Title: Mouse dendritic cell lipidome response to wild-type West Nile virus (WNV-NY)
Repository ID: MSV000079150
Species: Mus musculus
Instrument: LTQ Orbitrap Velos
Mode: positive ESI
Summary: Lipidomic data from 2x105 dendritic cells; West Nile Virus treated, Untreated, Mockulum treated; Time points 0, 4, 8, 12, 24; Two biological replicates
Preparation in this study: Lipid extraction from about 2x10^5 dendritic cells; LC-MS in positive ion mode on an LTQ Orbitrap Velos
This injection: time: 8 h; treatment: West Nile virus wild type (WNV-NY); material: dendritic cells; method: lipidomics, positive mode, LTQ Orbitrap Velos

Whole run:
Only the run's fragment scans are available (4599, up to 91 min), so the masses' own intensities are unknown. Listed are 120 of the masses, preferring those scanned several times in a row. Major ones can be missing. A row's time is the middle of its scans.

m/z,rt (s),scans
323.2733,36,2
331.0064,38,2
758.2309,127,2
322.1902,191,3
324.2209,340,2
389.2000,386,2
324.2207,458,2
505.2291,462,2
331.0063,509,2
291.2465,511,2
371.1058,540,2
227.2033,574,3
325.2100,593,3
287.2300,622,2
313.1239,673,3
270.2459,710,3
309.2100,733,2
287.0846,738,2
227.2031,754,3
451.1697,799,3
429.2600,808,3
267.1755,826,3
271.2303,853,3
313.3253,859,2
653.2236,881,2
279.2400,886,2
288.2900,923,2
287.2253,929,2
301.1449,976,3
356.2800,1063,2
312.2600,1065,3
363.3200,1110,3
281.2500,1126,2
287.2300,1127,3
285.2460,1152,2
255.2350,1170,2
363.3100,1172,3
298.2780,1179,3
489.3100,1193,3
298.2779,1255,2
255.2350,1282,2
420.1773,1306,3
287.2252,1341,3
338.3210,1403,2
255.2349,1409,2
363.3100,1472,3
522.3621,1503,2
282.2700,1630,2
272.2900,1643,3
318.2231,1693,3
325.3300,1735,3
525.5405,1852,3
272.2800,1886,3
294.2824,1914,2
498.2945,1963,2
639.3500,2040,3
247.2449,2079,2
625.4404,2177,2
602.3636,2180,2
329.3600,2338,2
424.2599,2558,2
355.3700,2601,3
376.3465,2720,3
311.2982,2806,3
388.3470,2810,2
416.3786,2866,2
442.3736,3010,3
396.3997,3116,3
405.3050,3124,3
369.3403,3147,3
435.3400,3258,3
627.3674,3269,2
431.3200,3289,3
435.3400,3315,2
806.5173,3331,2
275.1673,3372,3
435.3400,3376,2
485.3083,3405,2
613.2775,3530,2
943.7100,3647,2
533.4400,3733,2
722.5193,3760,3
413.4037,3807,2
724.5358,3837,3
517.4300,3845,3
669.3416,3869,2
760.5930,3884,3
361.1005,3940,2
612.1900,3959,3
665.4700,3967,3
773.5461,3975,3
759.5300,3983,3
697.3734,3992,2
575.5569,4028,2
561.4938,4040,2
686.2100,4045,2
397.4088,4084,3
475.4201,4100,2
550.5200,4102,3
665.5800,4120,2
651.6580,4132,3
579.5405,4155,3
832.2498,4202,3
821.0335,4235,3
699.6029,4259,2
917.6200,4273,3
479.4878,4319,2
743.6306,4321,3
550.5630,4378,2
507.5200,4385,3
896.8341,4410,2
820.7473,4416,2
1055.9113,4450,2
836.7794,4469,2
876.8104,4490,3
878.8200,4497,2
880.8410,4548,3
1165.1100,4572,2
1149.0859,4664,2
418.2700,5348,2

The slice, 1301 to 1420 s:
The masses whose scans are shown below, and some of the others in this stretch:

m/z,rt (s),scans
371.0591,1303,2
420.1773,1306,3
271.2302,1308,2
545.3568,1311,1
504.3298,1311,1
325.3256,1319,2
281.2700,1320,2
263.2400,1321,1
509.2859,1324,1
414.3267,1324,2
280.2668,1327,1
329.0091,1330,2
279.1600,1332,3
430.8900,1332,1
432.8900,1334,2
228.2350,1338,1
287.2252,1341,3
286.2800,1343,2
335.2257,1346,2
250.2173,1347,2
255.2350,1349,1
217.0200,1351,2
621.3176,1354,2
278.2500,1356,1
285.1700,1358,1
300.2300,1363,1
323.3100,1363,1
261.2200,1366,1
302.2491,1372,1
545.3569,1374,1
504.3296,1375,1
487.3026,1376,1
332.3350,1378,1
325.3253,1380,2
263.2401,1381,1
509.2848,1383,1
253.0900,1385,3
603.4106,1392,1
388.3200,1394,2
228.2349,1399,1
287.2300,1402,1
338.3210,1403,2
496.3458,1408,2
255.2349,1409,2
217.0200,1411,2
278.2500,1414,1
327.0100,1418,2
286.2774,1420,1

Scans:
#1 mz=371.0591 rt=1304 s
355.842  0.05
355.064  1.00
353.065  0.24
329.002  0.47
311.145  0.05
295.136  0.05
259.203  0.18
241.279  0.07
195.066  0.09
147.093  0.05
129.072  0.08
Fragments with one fitting formula: 147.093 C9H11N2+, 129.072 C10H9+.

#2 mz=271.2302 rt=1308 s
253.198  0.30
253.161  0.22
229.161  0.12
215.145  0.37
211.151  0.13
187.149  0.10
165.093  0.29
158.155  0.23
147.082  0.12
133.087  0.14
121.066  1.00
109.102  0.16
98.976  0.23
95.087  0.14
Unknown.

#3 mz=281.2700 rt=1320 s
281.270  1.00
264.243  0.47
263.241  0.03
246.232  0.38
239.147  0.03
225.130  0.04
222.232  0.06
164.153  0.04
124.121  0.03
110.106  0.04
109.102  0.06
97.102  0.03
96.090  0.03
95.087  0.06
Not annotated.

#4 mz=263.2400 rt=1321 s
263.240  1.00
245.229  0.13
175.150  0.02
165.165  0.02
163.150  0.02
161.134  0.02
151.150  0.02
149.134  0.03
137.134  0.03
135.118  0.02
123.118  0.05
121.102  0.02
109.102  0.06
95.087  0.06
Fragments with one fitting formula: 165.165 C12H21+, 163.150 C12H19+, 161.134 C12H17+, 151.150 C11H19+, 149.134 C11H17+, 137.134 C10H17+, 135.118 C10H15+, 123.118 C9H15+, 121.102 C9H13+, 109.102 C8H13+, 95.087 C7H11+.

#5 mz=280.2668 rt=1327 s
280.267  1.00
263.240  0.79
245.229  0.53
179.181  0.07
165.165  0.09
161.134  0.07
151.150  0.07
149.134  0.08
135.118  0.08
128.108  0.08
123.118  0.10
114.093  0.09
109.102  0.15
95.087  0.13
Fragments with one fitting formula: 165.165 C12H21+, 151.150 C11H19+, 149.134 C11H17+.

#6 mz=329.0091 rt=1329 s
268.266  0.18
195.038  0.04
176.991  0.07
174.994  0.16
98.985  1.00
Tentative formulas, best first: C5H15KN4O6PS+, score 0.10.

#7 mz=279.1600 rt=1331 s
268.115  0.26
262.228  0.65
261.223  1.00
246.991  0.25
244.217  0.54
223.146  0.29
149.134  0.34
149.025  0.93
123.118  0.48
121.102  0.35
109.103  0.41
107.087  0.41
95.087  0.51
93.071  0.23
Likely formula C16H22O4 ([M+H]+, ion C16H23O4+). (p = 0.94). Likely class: Benzene and substituted derivatives.
Fragment ions:
93.071 = C7H9+
95.087 = C7H11+
107.087 = C8H11+
109.103 = C8H13+
121.102 = C9H13+
123.118 = C9H15+
149.025 = C8H5O3+
149.134 = C11H17+

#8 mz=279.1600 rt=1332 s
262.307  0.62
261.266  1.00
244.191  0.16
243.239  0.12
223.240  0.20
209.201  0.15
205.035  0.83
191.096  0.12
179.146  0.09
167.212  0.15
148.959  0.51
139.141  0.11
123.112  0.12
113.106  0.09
Ion formula C16H23O4+; adduct and structure open. This scan alone may not settle the call. Some main peaks are unassigned, so the spectrum may be mixed.

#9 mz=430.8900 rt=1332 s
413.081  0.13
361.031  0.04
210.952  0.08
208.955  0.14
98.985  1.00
Likely inorganic or metal-containing ion. (p = 0.80)

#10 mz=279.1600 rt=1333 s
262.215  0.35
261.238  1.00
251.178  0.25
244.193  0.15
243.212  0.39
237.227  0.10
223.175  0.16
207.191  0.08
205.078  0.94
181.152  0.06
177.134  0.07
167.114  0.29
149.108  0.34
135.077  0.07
Ion formula C16H23O4+; adduct and structure open. This scan alone may not settle the call. Some main peaks are unassigned, so the spectrum may be mixed.

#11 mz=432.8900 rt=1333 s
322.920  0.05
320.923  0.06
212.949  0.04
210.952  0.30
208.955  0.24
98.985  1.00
Likely inorganic or metal-containing ion. (p = 0.80)

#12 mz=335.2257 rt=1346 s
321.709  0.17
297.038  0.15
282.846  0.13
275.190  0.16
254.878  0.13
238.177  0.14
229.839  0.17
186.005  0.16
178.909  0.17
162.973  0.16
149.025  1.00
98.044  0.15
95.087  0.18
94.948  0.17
Fragments with one fitting formula: 95.087 C7H11+. Tentative formulas, best first: C17H35O4S+, score 0.11.

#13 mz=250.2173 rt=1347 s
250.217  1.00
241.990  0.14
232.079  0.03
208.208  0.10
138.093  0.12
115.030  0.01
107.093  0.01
Neutral losses: C2H2O to 208.208. Fragments with one fitting formula: 138.093 C8H12NO+.

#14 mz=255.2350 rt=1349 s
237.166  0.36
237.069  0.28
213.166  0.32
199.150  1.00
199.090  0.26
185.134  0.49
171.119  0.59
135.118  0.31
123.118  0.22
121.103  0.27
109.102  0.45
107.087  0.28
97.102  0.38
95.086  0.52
Not annotated.

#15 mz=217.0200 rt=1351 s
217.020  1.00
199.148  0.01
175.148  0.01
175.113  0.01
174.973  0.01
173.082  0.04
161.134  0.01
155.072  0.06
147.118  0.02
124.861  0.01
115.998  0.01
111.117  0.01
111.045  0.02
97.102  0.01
Neutral losses: C3H6 to 174.973.

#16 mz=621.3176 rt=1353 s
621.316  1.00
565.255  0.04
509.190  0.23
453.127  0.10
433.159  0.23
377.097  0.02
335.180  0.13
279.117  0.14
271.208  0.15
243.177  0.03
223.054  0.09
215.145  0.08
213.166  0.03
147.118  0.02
Fragments with one fitting formula: 147.118 C11H15+.

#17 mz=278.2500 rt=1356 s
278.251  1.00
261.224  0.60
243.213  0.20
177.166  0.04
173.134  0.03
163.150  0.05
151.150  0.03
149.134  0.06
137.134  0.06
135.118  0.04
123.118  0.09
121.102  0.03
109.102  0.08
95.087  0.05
Ion formula C18H32NO+; adduct and structure open. (p = 0.98).
Fragment ions:
95.087 = C7H11+
109.102 = C8H13+
121.102 = C9H13+
123.118 = C9H15+
135.118 = C10H15+
137.134 = C10H17+
149.134 = C11H17+
151.150 = C11H19+
163.150 = C12H19+
177.166 = C13H21+
243.213 = C18H27+
261.224 = C18H29O+
278.251 = precursor

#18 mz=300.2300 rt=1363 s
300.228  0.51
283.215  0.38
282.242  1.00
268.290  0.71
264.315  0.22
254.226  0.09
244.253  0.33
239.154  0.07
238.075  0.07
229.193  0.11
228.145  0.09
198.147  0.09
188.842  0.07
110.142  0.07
No annotation.

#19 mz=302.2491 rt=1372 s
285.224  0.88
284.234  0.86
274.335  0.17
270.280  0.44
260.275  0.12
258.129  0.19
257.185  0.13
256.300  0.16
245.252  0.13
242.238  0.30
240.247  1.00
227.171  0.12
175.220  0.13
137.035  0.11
Ion formula probably C20H32NO+.

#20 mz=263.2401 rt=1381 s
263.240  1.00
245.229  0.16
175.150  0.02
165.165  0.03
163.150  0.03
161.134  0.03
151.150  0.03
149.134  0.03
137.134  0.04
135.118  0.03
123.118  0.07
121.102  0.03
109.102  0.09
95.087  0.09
Fragments with one fitting formula: 165.165 C12H21+, 163.150 C12H19+, 161.134 C12H17+, 151.150 C11H19+, 149.134 C11H17+, 137.134 C10H17+, 135.118 C10H15+, 123.118 C9H15+.

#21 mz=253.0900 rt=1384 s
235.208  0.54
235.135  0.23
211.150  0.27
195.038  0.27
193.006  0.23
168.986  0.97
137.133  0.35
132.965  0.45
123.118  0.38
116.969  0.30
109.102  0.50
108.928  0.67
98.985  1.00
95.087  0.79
Fragments with one fitting formula: 123.118 C9H15+, 109.102 C8H13+, 95.087 C7H11+.

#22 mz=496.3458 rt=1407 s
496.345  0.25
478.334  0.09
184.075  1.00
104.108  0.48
Fragments with one fitting formula: 104.108 C5H14NO+. Often a marker: 104.108 (choline); isomers are possible. Tentative formulas, best first: C28H50NO4S+, score 0.18.

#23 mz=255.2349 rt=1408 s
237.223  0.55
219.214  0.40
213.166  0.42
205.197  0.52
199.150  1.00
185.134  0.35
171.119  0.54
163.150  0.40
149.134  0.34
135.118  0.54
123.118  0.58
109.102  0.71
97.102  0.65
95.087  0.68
Fragments with one fitting formula: 123.118 C9H15+, 109.102 C8H13+, 95.087 C7H11+.

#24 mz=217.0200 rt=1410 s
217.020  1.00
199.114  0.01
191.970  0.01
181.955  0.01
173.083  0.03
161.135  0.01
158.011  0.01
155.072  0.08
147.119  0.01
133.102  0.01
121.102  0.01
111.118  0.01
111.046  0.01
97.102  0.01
No annotation.

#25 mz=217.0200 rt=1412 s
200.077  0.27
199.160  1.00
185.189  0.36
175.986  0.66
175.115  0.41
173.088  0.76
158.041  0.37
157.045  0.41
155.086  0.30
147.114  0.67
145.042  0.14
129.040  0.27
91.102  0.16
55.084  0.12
Unknown.

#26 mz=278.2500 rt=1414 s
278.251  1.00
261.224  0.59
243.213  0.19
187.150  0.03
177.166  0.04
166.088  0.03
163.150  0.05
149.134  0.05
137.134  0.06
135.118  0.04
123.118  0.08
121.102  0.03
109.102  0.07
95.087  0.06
Ion formula C18H32NO+; adduct and structure open. (p = 0.98).
Fragment ions:
95.087 = C7H11+
109.102 = C8H13+
121.102 = C9H13+
123.118 = C9H15+
135.118 = C10H15+
137.134 = C10H17+
149.134 = C11H17+
163.150 = C12H19+
177.166 = C13H21+
243.213 = C18H27+
261.224 = C18H29O+
278.251 = precursor

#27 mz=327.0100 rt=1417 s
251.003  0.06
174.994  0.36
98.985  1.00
Ion formula probably C9H19Cl3O4P+. (p = 0.80).
Ranked candidates for C9H18Cl3O4P [M+H]+:
Tris(2-chloropropyl) phosphate, CC(Cl)COP(=O)(OCC(C)Cl)OCC(C)Cl: 0.39
Tris(1-chloro-2-propyl)phosphate, CC(CCl)OP(=O)(OC(C)CCl)OC(C)CCl: 0.17
bis(1-chloropropan-2-yl) 2-chloropropyl phosphate, CC(Cl)COP(=O)(OC(C)CCl)OC(C)CCl: 0.06
1-chloropropan-2-yl bis(2-chloropropyl) phosphate, CC(Cl)COP(=O)(OCC(C)Cl)OC(C)CCl: 0.04
Tris(3-chloropropyl) phosphate, O=P(OCCCCl)(OCCCCl)OCCCCl: 0.04
none of these: 0.30

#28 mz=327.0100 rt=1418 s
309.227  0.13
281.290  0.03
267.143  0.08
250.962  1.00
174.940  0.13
Ion formula probably C9H19Cl3O4P+. This scan alone may not settle the call.

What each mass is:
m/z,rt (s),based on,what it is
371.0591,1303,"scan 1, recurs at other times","unknown (perhaps background, or a peak's tail)"
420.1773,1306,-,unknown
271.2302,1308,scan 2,unknown
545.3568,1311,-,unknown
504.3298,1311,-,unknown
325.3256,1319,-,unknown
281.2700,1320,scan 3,unknown
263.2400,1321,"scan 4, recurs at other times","unknown (perhaps background, or a peak's tail)"
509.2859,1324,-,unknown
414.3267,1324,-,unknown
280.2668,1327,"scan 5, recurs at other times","unknown (perhaps background, or a peak's tail)"
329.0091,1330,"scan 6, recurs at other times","unknown (perhaps background, or a peak's tail)"
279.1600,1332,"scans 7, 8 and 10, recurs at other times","probably C16H22O4 [M+H]+ (perhaps background, or a peak's tail)"
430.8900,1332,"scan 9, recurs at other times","probably an inorganic or metal-containing ion (perhaps background, or a peak's tail)"
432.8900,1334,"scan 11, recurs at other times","probably an inorganic or metal-containing ion (perhaps background, or a peak's tail)"
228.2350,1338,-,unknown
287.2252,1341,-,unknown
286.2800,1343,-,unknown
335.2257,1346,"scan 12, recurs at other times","unknown (perhaps background, or a peak's tail)"
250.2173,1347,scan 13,unknown
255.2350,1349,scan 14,unknown
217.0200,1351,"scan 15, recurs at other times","unknown (perhaps background, or a peak's tail)"
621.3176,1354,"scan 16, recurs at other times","unknown (perhaps background, or a peak's tail)"
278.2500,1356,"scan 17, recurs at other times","C18H32NO+ (perhaps background, or a peak's tail)"
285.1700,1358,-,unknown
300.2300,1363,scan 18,unknown
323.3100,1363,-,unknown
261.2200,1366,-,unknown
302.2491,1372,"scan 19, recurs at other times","tentatively C20H32NO+ (perhaps background, or a peak's tail)"
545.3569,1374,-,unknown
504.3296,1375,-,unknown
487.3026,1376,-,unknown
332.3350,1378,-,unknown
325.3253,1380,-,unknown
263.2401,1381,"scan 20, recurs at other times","unknown (perhaps background, or a peak's tail)"
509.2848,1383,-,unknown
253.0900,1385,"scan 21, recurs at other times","unknown (perhaps background, or a peak's tail)"
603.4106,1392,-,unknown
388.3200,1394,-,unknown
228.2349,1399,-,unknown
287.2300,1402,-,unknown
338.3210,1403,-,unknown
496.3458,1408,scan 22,unknown
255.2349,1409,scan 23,unknown
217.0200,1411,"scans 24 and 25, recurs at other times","unknown (perhaps background, or a peak's tail)"
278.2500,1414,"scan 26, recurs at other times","C18H32NO+ (perhaps background, or a peak's tail)"
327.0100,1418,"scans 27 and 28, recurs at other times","tentatively C9H19Cl3O4P+ (perhaps background, or a peak's tail)"
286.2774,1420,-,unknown